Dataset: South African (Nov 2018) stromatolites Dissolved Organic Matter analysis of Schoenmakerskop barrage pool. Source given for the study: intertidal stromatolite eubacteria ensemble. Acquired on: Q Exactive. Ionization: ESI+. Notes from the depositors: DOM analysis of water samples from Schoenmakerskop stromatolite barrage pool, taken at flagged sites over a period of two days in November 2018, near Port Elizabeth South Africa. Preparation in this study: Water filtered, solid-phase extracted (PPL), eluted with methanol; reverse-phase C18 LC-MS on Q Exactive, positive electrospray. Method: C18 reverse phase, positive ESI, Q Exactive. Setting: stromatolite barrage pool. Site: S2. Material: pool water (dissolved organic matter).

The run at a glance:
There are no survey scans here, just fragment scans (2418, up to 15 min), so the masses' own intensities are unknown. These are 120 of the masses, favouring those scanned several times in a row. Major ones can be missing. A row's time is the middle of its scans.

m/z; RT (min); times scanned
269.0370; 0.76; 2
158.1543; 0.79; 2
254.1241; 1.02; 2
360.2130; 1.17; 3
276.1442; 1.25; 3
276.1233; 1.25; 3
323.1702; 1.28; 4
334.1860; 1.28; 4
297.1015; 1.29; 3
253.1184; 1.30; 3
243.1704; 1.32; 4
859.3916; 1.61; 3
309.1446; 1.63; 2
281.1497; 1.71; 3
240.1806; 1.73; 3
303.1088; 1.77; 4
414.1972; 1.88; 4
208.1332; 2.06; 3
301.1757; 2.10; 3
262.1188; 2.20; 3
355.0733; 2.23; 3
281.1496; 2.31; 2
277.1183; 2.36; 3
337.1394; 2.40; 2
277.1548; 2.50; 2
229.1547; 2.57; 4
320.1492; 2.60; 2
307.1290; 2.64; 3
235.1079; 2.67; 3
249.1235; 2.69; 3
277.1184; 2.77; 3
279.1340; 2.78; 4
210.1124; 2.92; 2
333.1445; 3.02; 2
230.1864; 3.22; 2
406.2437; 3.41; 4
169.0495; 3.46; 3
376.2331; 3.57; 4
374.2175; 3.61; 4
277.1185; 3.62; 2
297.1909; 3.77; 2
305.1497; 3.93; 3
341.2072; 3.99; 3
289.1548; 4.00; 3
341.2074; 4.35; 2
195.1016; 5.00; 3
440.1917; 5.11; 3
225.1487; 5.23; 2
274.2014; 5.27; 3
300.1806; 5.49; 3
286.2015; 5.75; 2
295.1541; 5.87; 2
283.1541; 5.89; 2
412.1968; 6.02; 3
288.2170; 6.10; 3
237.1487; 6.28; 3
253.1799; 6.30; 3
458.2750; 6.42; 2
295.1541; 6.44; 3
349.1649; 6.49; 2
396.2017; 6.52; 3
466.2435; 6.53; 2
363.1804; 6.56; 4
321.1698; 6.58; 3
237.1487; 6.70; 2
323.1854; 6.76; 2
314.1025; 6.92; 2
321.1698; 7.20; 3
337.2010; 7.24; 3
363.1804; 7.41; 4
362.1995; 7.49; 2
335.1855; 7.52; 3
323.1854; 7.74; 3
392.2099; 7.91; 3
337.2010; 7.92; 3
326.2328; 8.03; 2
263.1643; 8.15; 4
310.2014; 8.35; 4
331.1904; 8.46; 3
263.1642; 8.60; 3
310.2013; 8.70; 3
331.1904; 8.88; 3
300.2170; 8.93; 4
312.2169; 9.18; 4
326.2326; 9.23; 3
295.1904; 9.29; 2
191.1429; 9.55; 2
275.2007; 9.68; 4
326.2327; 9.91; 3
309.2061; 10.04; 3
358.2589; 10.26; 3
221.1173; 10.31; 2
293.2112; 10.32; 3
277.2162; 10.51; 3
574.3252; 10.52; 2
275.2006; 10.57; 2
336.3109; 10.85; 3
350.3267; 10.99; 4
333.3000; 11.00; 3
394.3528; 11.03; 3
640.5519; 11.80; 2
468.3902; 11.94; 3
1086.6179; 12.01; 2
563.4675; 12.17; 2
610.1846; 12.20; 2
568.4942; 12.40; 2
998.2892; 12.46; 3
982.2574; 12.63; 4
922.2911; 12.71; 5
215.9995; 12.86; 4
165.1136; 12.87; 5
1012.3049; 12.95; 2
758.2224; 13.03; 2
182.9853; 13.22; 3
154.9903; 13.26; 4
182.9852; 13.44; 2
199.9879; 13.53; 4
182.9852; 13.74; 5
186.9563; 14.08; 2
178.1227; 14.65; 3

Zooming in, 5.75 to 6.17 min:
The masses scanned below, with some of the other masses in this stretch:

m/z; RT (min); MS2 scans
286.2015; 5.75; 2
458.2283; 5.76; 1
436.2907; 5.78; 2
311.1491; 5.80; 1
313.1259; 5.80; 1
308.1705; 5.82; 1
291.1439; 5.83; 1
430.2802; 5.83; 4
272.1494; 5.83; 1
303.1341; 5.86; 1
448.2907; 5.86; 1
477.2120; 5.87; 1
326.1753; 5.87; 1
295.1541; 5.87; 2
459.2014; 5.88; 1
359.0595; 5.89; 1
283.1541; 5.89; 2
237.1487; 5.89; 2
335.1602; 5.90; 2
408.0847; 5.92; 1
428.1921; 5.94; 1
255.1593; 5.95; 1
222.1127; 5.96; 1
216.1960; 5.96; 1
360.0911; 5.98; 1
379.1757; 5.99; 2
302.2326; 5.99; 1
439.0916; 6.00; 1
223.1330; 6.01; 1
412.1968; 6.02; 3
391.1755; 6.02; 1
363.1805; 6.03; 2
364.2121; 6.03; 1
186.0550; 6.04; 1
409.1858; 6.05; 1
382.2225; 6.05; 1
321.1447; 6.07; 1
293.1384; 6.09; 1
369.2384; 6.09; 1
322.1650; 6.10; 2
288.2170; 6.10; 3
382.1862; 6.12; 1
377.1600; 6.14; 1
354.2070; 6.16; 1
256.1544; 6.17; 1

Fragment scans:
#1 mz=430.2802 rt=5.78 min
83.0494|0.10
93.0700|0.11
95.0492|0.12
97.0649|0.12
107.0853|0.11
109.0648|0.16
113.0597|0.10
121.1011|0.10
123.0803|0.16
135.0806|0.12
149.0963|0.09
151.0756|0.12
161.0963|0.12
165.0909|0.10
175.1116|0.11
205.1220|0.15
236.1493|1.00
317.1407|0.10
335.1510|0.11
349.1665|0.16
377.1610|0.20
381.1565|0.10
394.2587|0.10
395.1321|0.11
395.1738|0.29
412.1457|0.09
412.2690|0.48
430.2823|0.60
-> Tentative composition C22H40NO7+. Confidence 0.77.
Peak formulas, by exact mass: m/z 430.2823 C22H40NO7+ (precursor) | m/z 412.2690 C22H38NO6+ (loss of H2O) | m/z 394.2587 C22H36NO5+ (loss of 2 H2O) | m/z 236.1493 C10H22NO5+ | m/z 205.1220 C13H17O2+ | m/z 175.1116 C12H15O+ | m/z 165.0909 C10H13O2+ | m/z 161.0963 C11H13O+ | m/z 151.0756 C9H11O2+ | m/z 149.0963 C10H13O+ | m/z 135.0806 C9H11O+ | m/z 123.0803 C8H11O+ | m/z 113.0597 C6H9O2+ | m/z 109.0648 C7H9O+ | m/z 107.0853 C8H11+ | m/z 97.0649 C6H9O+ | m/z 95.0492 C6H7O+ | m/z 93.0700 C7H9+ | m/z 83.0494 C5H7O+

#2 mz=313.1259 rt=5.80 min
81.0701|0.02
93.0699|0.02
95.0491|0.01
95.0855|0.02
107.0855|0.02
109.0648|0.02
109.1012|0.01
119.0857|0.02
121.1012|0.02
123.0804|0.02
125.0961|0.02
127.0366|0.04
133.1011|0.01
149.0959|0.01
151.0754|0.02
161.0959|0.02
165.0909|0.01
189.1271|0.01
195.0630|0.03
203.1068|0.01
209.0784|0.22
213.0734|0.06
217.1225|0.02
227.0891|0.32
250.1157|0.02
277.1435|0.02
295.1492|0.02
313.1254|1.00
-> Ion C13H22NaO7+, likely [M+Na]+ of C13H22O7; structure open. Confidence 0.98.
Peak formulas, by exact mass: m/z 313.1254 C13H22NaO7+ (precursor) | m/z 227.0891 C9H16NaO5+ (loss of C4H6O2) | m/z 213.0734 C8H14NaO5+ | m/z 209.0784 C9H14NaO4+ | m/z 195.0630 C8H12NaO4+ | m/z 165.0909 C10H13O2+ | m/z 161.0959 C11H13O+ | m/z 151.0754 C9H11O2+ | m/z 149.0959 C10H13O+ | m/z 133.1011 C10H13+ | m/z 127.0366 C4H8NaO3+ | m/z 125.0961 C8H13O+ | m/z 123.0804 C8H11O+ | m/z 119.0857 C9H11+ | m/z 109.1012 C8H13+ | m/z 109.0648 C7H9O+ | m/z 107.0855 C8H11+ | m/z 95.0855 C7H11+ | m/z 95.0491 C6H7O+ | m/z 93.0699 C7H9+ | m/z 81.0701 C6H9+

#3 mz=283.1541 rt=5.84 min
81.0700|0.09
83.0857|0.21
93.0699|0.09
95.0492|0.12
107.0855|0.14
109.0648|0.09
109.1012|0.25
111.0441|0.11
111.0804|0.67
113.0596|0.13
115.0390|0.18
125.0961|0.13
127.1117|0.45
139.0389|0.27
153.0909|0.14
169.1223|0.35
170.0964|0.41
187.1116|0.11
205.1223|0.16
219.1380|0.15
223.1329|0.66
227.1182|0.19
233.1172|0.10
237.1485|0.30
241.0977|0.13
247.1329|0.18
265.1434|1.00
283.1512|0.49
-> The ion is C15H23O5+. Confidence 1.00.
Peak formulas, by exact mass: m/z 283.1512 C15H23O5+ (precursor) | m/z 265.1434 C15H21O4+ (loss of H2O) | m/z 247.1329 C15H19O3+ (loss of 2 H2O) | m/z 237.1485 C14H21O3+ (loss of CH2O2) | m/z 233.1172 C14H17O3+ | m/z 223.1329 C13H19O3+ (loss of C2H4O2) | m/z 219.1380 C14H19O2+ (loss of CH2O2 + H2O) | m/z 205.1223 C13H17O2+ (loss of C2H6O3) | m/z 187.1116 C13H15O+ | m/z 169.1223 C10H17O2+ | m/z 153.0909 C9H13O2+ | m/z 139.0389 C7H7O3+ | m/z 127.1117 C8H15O+ | m/z 125.0961 C8H13O+ | m/z 115.0390 C5H7O3+ | m/z 113.0596 C6H9O2+ | m/z 111.0804 C7H11O+ | m/z 111.0441 C6H7O2+ | m/z 109.1012 C8H13+ | m/z 109.0648 C7H9O+ | m/z 107.0855 C8H11+ | m/z 95.0492 C6H7O+ | m/z 93.0699 C7H9+ | m/z 83.0857 C6H11+ | m/z 81.0700 C6H9+

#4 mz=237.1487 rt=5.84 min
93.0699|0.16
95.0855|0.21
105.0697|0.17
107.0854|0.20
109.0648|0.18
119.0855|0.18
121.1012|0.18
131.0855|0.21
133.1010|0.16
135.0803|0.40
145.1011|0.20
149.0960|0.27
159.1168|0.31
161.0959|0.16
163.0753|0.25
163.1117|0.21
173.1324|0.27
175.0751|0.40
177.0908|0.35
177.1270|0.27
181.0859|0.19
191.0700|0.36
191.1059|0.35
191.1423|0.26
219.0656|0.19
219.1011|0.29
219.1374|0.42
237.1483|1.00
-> The ion is C14H21O3+. Confidence 1.00.
Peak formulas, by exact mass: m/z 237.1483 C14H21O3+ (precursor) | m/z 219.1374 C14H19O2+ (loss of H2O) | m/z 191.1423 C13H19O+ (loss of CH2O2) | m/z 191.1059 C12H15O2+ (loss of C2H6O) | m/z 181.0859 C10H13O3+ (loss of C4H8) | m/z 177.1270 C12H17O+ (loss of C2H4O2) | m/z 177.0908 C11H13O2+ (loss of C3H8O) | m/z 175.0751 C11H11O2+ | m/z 173.1324 C13H17+ (loss of CH2O2 + H2O) | m/z 163.1117 C11H15O+ (loss of C3H6O2) | m/z 163.0753 C10H11O2+ (loss of C4H10O) | m/z 161.0959 C11H13O+ (loss of C3H8O2) | m/z 159.1168 C12H15+ (loss of C2H6O3) | m/z 149.0960 C10H13O+ (loss of C4H8O2) | m/z 145.1011 C11H13+ (loss of C3H8O3) | m/z 135.0803 C9H11O+ | m/z 133.1010 C10H13+ | m/z 131.0855 C10H11+ | m/z 119.0855 C9H11+ | m/z 109.0648 C7H9O+ | m/z 107.0854 C8H11+ | m/z 105.0697 C8H9+ | m/z 95.0855 C7H11+ | m/z 93.0699 C7H9+

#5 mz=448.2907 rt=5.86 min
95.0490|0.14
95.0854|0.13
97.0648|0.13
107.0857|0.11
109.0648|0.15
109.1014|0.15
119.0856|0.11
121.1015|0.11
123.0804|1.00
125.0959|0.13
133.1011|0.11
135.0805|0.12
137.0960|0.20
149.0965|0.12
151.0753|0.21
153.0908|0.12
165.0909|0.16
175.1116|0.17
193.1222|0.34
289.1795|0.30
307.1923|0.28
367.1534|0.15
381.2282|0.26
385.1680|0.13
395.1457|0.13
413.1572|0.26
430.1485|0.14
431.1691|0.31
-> Tentative composition C22H42NO8+. Another ion of the same compound would help confirm this. Confidence 0.75.
Peak formulas, by exact mass: m/z 381.2282 C21H33O6+ | m/z 193.1222 C12H17O2+ | m/z 175.1116 C12H15O+ | m/z 165.0909 C10H13O2+ | m/z 153.0908 C9H13O2+ | m/z 151.0753 C9H11O2+ | m/z 149.0965 C10H13O+ | m/z 137.0960 C9H13O+ | m/z 135.0805 C9H11O+ | m/z 133.1011 C10H13+ | m/z 125.0959 C8H13O+ | m/z 123.0804 C8H11O+ | m/z 119.0856 C9H11+ | m/z 109.1014 C8H13+ | m/z 109.0648 C7H9O+ | m/z 107.0857 C8H11+ | m/z 97.0648 C6H9O+ | m/z 95.0854 C7H11+ | m/z 95.0490 C6H7O+

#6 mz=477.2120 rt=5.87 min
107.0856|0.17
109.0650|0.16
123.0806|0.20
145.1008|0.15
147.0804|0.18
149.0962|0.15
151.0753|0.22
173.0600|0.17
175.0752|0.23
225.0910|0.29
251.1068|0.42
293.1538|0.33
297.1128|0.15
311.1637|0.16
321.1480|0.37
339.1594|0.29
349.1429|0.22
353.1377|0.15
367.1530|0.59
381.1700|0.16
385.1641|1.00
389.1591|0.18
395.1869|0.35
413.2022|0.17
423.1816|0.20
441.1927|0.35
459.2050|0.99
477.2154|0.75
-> Low-mass fragments fit 151.0753 C9H11O2+, 149.0962 C10H13O+, 145.1008 C11H13+, 123.0806 C8H11O+, 109.0650 C7H9O+, 107.0856 C8H11+.

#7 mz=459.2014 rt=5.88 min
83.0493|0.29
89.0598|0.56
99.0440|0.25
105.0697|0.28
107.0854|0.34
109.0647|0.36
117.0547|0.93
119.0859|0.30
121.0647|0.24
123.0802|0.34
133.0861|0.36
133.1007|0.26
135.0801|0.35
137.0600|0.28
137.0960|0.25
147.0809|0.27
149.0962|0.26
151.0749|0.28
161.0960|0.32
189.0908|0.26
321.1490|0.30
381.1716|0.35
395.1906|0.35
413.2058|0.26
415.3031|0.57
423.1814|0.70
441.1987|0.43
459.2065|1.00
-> Low-mass fragments fit 149.0962 C10H13O+, 137.0960 C9H13O+, 137.0600 C8H9O2+, 135.0801 C9H11O+, 133.1007 C10H13+, 133.0861 C6H13O3+, 123.0802 C8H11O+, 121.0647 C8H9O+, 119.0859 C9H11+, 117.0547 C5H9O3+, 109.0647 C7H9O+, 107.0854 C8H11+, 105.0697 C8H9+, 99.0440 C5H7O2+, 89.0598 C4H9O2+, 83.0493 C5H7O+. Possible markers: 133.0861 (polyethylene glycol unit), 89.0598 (polyethylene glycol unit).

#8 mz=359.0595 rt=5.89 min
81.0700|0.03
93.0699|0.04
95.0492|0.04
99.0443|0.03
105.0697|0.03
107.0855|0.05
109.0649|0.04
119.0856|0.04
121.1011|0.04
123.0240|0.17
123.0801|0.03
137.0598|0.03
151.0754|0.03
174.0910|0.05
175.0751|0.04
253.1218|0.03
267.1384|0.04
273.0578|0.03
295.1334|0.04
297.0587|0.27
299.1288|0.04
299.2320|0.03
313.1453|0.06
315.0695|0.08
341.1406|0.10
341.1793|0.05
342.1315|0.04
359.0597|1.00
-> Tentative composition C18H13ClFN2O3+. This scan alone may not settle the call.

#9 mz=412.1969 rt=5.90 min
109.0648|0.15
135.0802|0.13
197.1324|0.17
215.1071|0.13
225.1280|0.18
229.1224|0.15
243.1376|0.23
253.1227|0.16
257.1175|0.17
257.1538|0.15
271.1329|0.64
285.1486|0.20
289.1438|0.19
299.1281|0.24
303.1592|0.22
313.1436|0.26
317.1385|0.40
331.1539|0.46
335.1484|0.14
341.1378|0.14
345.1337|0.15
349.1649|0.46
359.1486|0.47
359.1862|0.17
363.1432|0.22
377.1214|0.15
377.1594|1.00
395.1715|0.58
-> Ion C20H30NO8+, likely [M+NH4]+ of C20H26O8; structure open. Confidence 0.95.
Peak formulas, by exact mass: m/z 377.1594 C20H25O7+ (loss of H2O + NH3) | m/z 363.1432 C19H23O7+ | m/z 359.1486 C20H23O6+ (loss of 2 H2O + NH3) | m/z 349.1649 C19H25O6+ (loss of CH5NO2) | m/z 345.1337 C19H21O6+ | m/z 341.1378 C20H21O5+ | m/z 335.1484 C18H23O6+ (loss of C2H7NO2) | m/z 331.1539 C19H23O5+ | m/z 317.1385 C18H21O5+ | m/z 313.1436 C19H21O4+ | m/z 303.1592 C18H23O4+ | m/z 299.1281 C18H19O4+ | m/z 289.1438 C17H21O4+ | m/z 285.1486 C18H21O3+ | m/z 271.1329 C17H19O3+ | m/z 257.1538 C17H21O2+ | m/z 253.1227 C17H17O2+ | m/z 243.1376 C16H19O2+ | m/z 229.1224 C15H17O2+ | m/z 225.1280 C16H17O+ | m/z 215.1071 C14H15O2+ | m/z 197.1324 C15H17+ | m/z 135.0802 C9H11O+ | m/z 109.0648 C7H9O+

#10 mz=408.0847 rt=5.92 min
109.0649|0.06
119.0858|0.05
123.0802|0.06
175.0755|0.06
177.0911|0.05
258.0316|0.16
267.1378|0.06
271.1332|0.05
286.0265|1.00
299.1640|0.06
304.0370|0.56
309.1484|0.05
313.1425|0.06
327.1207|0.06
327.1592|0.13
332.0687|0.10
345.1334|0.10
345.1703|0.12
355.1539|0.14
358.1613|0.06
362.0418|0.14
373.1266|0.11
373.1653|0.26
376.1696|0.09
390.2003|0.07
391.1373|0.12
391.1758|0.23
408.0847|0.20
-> Tentatively CCOC(=O)c1c(COCC(=O)O)nc(C)c(C(=O)O)c1-c1ccccc1Cl or a related isomer (C19H18ClNO7, [M+H]+). Confidence 0.52.
Peak formulas, by exact mass: m/z 408.0847 C19H19ClNO7+ (precursor) | m/z 362.0418 C17H13ClNO6+ (loss of C2H6O) | m/z 332.0687 C17H15ClNO4+ (loss of C2H4O3) | m/z 304.0370 C15H11ClNO4+ | m/z 286.0265 C15H9ClNO3+ | m/z 271.1332 C17H19O3+ | m/z 267.1378 C18H19O2+ | m/z 258.0316 C14H9ClNO2+ | m/z 177.0911 C11H13O2+ | m/z 175.0755 C11H11O2+ | m/z 123.0802 C8H11O+ | m/z 119.0858 C9H11+ | m/z 109.0649 C7H9O+
Possible structures for C19H18ClNO7 [M+H]+ (probability): CCOC(=O)c1c(COCC(=O)O)nc(C)c(C(=O)O)c1-c1ccccc1Cl (0.41) | something else (0.59)

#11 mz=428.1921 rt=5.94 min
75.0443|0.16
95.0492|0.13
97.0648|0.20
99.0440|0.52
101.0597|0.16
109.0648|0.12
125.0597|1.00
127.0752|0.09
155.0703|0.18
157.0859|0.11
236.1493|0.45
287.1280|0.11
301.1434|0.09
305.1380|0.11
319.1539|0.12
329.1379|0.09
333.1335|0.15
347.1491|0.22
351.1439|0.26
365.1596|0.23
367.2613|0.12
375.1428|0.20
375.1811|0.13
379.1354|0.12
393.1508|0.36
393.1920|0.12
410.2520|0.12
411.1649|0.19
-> Tentative composition C20H30NO9+. Confidence 0.66.
Peak formulas, by exact mass: m/z 411.1649 C20H27O9+ (loss of NH3) | m/z 375.1428 C20H23O7+ (loss of 2 H2O + NH3) | m/z 365.1596 C19H25O7+ (loss of CH5NO2) | m/z 351.1439 C18H23O7+ (loss of C2H7NO2) | m/z 347.1491 C19H23O6+ | m/z 333.1335 C18H21O6+ | m/z 329.1379 C19H21O5+ | m/z 319.1539 C18H23O5+ | m/z 305.1380 C17H21O5+ | m/z 301.1434 C18H21O4+ | m/z 287.1280 C17H19O4+ | m/z 236.1493 C10H22NO5+ | m/z 157.0859 C8H13O3+ | m/z 155.0703 C8H11O3+ | m/z 127.0752 C7H11O2+ | m/z 125.0597 C7H9O2+ | m/z 109.0648 C7H9O+ | m/z 101.0597 C5H9O2+ | m/z 99.0440 C5H7O2+ | m/z 97.0648 C6H9O+ | m/z 95.0492 C6H7O+ | m/z 75.0443 C3H7O2+

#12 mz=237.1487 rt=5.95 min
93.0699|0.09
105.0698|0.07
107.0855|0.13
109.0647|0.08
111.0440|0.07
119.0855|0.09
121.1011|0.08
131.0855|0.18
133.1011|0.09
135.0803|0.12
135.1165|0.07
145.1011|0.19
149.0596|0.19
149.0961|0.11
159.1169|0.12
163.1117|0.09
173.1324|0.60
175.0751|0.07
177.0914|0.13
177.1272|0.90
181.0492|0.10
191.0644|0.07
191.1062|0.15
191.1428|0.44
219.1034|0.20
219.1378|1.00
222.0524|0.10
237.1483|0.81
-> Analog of parthenolide (C=C1C(=O)OC2C1CCC(C)=CCCC1(C)OC21); mass difference -12.0000, -C. 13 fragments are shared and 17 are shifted. Ion C14H21O3+, neutral C14H20O3. The formula is firmer than the structure.
Peak formulas, by exact mass: m/z 237.1483 C14H21O3+ (precursor) | m/z 219.1378 C14H19O2+ (loss of H2O) | m/z 191.1428 C13H19O+ (loss of CH2O2) | m/z 191.1062 C12H15O2+ (loss of C2H6O) | m/z 177.1272 C12H17O+ (loss of C2H4O2) | m/z 177.0914 C11H13O2+ (loss of C3H8O) | m/z 175.0751 C11H11O2+ | m/z 173.1324 C13H17+ (loss of CH2O2 + H2O) | m/z 163.1117 C11H15O+ (loss of C3H6O2) | m/z 159.1169 C12H15+ (loss of C2H6O3) | m/z 149.0961 C10H13O+ (loss of C4H8O2) | m/z 145.1011 C11H13+ (loss of C3H8O3) | m/z 135.1165 C10H15+ | m/z 135.0803 C9H11O+ | m/z 133.1011 C10H13+ | m/z 131.0855 C10H11+ | m/z 119.0855 C9H11+ | m/z 109.0647 C7H9O+ | m/z 107.0855 C8H11+ | m/z 105.0698 C8H9+ | m/z 93.0699 C7H9+

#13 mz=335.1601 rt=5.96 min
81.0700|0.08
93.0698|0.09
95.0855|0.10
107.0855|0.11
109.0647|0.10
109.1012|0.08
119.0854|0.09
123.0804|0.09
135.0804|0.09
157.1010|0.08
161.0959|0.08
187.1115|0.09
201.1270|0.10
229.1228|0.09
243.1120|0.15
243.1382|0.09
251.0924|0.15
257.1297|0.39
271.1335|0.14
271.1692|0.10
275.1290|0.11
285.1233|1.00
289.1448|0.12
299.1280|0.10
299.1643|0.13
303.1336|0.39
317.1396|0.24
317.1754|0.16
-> Ion C17H23N2O5+, likely [M+H]+ of C17H22N2O5; structure open. This scan alone may not settle the call. Confidence 0.86.
Peak formulas, by exact mass: m/z 303.1336 C16H19N2O4+ (loss of CH4O) | m/z 285.1233 C16H17N2O3+ | m/z 243.1382 C16H19O2+ (loss of CH4N2O3) | m/z 243.1120 C14H15N2O2+ (loss of C3H8O3) | m/z 229.1228 C15H17O2+ | m/z 201.1270 C14H17O+ | m/z 187.1115 C13H15O+ | m/z 161.0959 C11H13O+ | m/z 157.1010 C12H13+ | m/z 135.0804 C9H11O+ | m/z 123.0804 C8H11O+ | m/z 119.0854 C9H11+ | m/z 109.1012 C8H13+ | m/z 109.0647 C7H9O+ | m/z 107.0855 C8H11+ | m/z 95.0855 C7H11+ | m/z 93.0698 C7H9+ | m/z 81.0700 C6H9+

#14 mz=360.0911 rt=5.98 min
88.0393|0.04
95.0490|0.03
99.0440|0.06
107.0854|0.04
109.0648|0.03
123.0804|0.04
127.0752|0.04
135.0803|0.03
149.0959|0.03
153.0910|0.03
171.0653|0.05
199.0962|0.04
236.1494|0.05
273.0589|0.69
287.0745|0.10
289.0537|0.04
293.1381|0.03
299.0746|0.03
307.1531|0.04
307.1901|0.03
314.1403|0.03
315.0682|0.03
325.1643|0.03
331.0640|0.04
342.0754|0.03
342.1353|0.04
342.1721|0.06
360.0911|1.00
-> Ion C18H16ClFN3O2+, likely [M+H]+ of C18H15ClFN3O2; structure open. This scan alone may not settle the call. Confidence 0.89.
Peak formulas, by exact mass: m/z 360.0911 C18H16ClFN3O2+ (precursor) | m/z 331.0640 C17H13ClFN2O2+ (loss of CH3N) | m/z 299.0746 C17H13ClFN2+ (loss of CH3NO2) | m/z 289.0537 C15H11ClFN2O+ (loss of C3H5NO) | m/z 287.0745 C16H13ClFN2+ (loss of C2H3NO2) | m/z 273.0589 C15H11ClFN2+ (loss of C3H5NO2) | m/z 153.0910 C9H13O2+ | m/z 127.0752 C7H11O2+ | m/z 123.0804 C8H11O+ | m/z 109.0648 C7H9O+ | m/z 107.0854 C8H11+ | m/z 99.0440 C5H7O2+ | m/z 95.0490 C6H7O+ | m/z 88.0393 C3H6NO2+

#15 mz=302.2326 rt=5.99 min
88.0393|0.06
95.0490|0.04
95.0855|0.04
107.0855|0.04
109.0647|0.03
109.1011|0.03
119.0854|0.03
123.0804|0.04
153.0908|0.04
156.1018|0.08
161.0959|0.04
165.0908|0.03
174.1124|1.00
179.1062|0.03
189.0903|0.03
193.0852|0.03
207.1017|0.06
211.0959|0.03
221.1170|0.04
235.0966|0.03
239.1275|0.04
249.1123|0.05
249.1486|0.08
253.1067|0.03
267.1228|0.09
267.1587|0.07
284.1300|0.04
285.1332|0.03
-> Tentative composition C16H32NO4+. Confidence 0.77.
Peak formulas, by exact mass: m/z 174.1124 C8H16NO3+ | m/z 156.1018 C8H14NO2+ | m/z 107.0855 C8H11+ | m/z 95.0490 C6H7O+ | m/z 88.0393 C3H6NO2+

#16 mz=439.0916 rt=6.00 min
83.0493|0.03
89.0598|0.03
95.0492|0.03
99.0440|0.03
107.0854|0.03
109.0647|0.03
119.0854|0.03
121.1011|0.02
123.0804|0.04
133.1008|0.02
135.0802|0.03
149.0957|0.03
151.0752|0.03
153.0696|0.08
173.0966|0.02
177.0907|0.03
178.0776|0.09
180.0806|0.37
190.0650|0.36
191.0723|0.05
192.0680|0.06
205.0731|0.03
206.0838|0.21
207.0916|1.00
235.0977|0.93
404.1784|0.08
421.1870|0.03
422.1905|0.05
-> Candidate ion formulas, none certain: C17H19N4O8S+, score 0.35.

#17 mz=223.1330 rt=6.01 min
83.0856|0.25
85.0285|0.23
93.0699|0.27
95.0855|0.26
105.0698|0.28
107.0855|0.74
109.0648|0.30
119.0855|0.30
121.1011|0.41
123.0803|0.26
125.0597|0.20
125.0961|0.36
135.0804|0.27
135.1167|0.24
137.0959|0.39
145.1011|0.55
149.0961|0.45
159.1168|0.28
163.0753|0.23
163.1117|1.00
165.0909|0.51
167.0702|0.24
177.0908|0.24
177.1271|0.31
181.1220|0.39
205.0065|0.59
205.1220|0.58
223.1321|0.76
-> The ion is C13H19O3+. Confidence 1.00.
Peak formulas, by exact mass: m/z 223.1321 C13H19O3+ (precursor) | m/z 205.1220 C13H17O2+ (loss of H2O) | m/z 181.1220 C11H17O2+ (loss of C2H2O) | m/z 177.1271 C12H17O+ (loss of CH2O2) | m/z 177.0908 C11H13O2+ (loss of C2H6O) | m/z 167.0702 C9H11O3+ (loss of C4H8) | m/z 165.0909 C10H13O2+ (loss of C3H6O) | m/z 163.1117 C11H15O+ (loss of C2H4O2) | m/z 163.0753 C10H11O2+ (loss of C3H8O) | m/z 159.1168 C12H15+ (loss of CH2O2 + H2O) | m/z 149.0961 C10H13O+ (loss of C3H6O2) | m/z 145.1011 C11H13+ (loss of C2H6O3) | m/z 137.0959 C9H13O+ (loss of C4H6O2) | m/z 135.1167 C10H15+ (loss of C3H4O3) | m/z 135.0804 C9H11O+ (loss of C4H8O2) | m/z 125.0961 C8H13O+ (loss of C5H6O2) | m/z 125.0597 C7H9O2+ (loss of C6H10O) | m/z 123.0803 C8H11O+ | m/z 119.0855 C9H11+ | m/z 109.0648 C7H9O+ | m/z 107.0855 C8H11+ | m/z 105.0698 C8H9+ | m/z 95.0855 C7H11+ | m/z 93.0699 C7H9+ | m/z 85.0285 C4H5O2+ | m/z 83.0856 C6H11+

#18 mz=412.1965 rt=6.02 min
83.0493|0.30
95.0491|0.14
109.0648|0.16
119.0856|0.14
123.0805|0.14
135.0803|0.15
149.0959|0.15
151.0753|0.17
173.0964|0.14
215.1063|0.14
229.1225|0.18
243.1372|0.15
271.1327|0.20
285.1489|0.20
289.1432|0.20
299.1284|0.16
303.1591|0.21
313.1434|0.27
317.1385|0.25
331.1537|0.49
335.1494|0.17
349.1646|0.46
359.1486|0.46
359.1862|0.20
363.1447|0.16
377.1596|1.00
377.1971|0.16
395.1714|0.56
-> Ion C20H30NO8+, likely [M+NH4]+ of C20H26O8; structure open. Confidence 0.94.
Peak formulas, by exact mass: m/z 377.1596 C20H25O7+ (loss of H2O + NH3) | m/z 363.1447 C19H23O7+ | m/z 359.1486 C20H23O6+ (loss of 2 H2O + NH3) | m/z 349.1646 C19H25O6+ (loss of CH5NO2) | m/z 335.1494 C18H23O6+ (loss of C2H7NO2) | m/z 331.1537 C19H23O5+ | m/z 317.1385 C18H21O5+ | m/z 313.1434 C19H21O4+ | m/z 303.1591 C18H23O4+ | m/z 299.1284 C18H19O4+ | m/z 289.1432 C17H21O4+ | m/z 285.1489 C18H21O3+ | m/z 271.1327 C17H19O3+ | m/z 243.1372 C16H19O2+ | m/z 229.1225 C15H17O2+ | m/z 215.1063 C14H15O2+ | m/z 173.0964 C12H13O+ | m/z 151.0753 C9H11O2+ | m/z 149.0959 C10H13O+ | m/z 135.0803 C9H11O+ | m/z 123.0805 C8H11O+ | m/z 119.0856 C9H11+ | m/z 109.0648 C7H9O+ | m/z 95.0491 C6H7O+ | m/z 83.0493 C5H7O+

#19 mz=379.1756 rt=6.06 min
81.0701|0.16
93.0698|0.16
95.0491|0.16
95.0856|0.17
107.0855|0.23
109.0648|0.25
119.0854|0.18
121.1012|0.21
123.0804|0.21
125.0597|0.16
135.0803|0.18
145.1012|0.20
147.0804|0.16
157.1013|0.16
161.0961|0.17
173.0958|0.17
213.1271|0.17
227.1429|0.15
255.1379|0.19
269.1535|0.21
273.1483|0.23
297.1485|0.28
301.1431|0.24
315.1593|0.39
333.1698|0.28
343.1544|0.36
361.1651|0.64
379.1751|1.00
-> Ion C20H27O7+, likely [M+H]+ of C20H26O7; structure open. Confidence 0.94.
Peak formulas, by exact mass: m/z 379.1751 C20H27O7+ (precursor) | m/z 361.1651 C20H25O6+ (loss of H2O) | m/z 343.1544 C20H23O5+ (loss of 2 H2O) | m/z 333.1698 C19H25O5+ (loss of CH2O2) | m/z 315.1593 C19H23O4+ (loss of CH2O2 + H2O) | m/z 301.1431 C18H21O4+ (loss of C2H6O3) | m/z 297.1485 C19H21O3+ | m/z 273.1483 C17H21O3+ | m/z 269.1535 C18H21O2+ | m/z 255.1379 C17H19O2+ | m/z 227.1429 C16H19O+ | m/z 213.1271 C15H17O+ | m/z 173.0958 C12H13O+ | m/z 161.0961 C11H13O+ | m/z 157.1013 C12H13+ | m/z 147.0804 C10H11O+ | m/z 145.1012 C11H13+ | m/z 135.0803 C9H11O+ | m/z 125.0597 C7H9O2+ | m/z 123.0804 C8H11O+ | m/z 119.0854 C9H11+ | m/z 109.0648 C7H9O+ | m/z 107.0855 C8H11+ | m/z 95.0856 C7H11+ | m/z 95.0491 C6H7O+ | m/z 93.0698 C7H9+ | m/z 81.0701 C6H9+

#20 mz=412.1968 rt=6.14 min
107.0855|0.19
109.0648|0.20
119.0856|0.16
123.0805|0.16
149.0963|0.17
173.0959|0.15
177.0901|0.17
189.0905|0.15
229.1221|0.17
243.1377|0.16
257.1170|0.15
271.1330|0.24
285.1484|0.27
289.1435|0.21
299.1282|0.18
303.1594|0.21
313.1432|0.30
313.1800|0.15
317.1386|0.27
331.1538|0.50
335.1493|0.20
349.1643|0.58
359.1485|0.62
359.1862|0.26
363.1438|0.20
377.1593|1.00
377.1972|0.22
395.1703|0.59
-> Ion C20H30NO8+, likely [M+NH4]+ of C20H26O8; structure open. Confidence 0.95.
Peak formulas, by exact mass: m/z 395.1703 C20H27O8+ (loss of NH3) | m/z 377.1593 C20H25O7+ (loss of H2O + NH3) | m/z 363.1438 C19H23O7+ | m/z 359.1485 C20H23O6+ (loss of 2 H2O + NH3) | m/z 349.1643 C19H25O6+ (loss of CH5NO2) | m/z 335.1493 C18H23O6+ (loss of C2H7NO2) | m/z 331.1538 C19H23O5+ | m/z 317.1386 C18H21O5+ | m/z 313.1432 C19H21O4+ | m/z 303.1594 C18H23O4+ | m/z 299.1282 C18H19O4+ | m/z 289.1435 C17H21O4+ | m/z 285.1484 C18H21O3+ | m/z 271.1330 C17H19O3+ | m/z 243.1377 C16H19O2+ | m/z 229.1221 C15H17O2+ | m/z 189.0905 C12H13O2+ | m/z 177.0901 C11H13O2+ | m/z 173.0959 C12H13O+ | m/z 149.0963 C10H13O+ | m/z 123.0805 C8H11O+ | m/z 119.0856 C9H11+ | m/z 109.0648 C7H9O+ | m/z 107.0855 C8H11+

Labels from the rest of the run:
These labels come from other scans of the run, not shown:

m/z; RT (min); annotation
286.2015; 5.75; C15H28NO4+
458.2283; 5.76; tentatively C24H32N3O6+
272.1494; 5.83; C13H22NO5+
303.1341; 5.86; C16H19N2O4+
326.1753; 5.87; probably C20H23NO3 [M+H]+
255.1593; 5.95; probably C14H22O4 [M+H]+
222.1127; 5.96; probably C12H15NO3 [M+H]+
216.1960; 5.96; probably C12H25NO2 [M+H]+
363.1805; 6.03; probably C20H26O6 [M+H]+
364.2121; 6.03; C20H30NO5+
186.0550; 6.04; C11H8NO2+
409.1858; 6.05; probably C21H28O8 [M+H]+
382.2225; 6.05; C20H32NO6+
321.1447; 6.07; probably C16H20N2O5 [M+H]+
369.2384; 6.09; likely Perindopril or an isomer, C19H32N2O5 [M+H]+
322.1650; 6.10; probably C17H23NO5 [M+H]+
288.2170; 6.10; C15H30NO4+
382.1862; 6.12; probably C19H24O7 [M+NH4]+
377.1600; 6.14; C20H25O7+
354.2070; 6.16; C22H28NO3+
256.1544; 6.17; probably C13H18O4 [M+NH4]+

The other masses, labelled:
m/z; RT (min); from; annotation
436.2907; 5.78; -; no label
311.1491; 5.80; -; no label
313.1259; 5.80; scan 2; probably C13H22O7 [M+Na]+
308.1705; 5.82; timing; probably [M+NH4]+ of the molecule that gives 313.1259 (C13H22O7)
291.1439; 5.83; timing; probably [M+H]+ of the molecule that gives 313.1259 (C13H22O7)
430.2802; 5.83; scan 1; tentatively C22H40NO7+
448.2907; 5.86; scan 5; tentatively C22H42NO8+
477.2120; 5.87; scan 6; no label
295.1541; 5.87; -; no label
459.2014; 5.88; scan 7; no label
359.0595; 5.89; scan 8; tentatively C18H13ClFN2O3+
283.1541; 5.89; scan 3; C15H23O5+
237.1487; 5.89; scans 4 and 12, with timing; probably [M+H-H2O]+ of the molecule that gives 255.1593 (C14H22O4)
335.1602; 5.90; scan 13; probably C17H22N2O5 [M+H]+
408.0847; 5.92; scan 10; tentatively CCOC(=O)c1c(COCC(=O)O)nc(C)c(C(=O)O)c1-c1ccccc1Cl or an isomer, C19H18ClNO7 [M+H]+
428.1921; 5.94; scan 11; tentatively C20H30NO9+
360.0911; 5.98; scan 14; probably C18H15ClFN3O2 [M+H]+
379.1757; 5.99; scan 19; probably C20H26O7 [M+H]+
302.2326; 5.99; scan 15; tentatively C16H32NO4+
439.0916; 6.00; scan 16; no label
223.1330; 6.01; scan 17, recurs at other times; C13H19O3+ (perhaps background, or a peak's tail)
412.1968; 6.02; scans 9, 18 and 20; probably C20H26O8 [M+NH4]+
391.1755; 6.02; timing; probably [M+H-H2O]+ of the molecule that gives 409.1858 (C21H28O8)
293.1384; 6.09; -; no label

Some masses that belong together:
- At 5.80 min, 3 masses probably come from one molecule, C13H22O7: 313.1259 [M+Na]+, 291.1439 [M+H]+ and 308.1705 [M+NH4]+.
- At 5.95 min, 2 masses probably come from one molecule, C14H22O4: 255.1593 [M+H]+ and 237.1487 [M+H-H2O]+.
- At 6.05 min, 2 masses probably come from one molecule, C21H28O8: 409.1858 [M+H]+ and 391.1755 [M+H-H2O]+.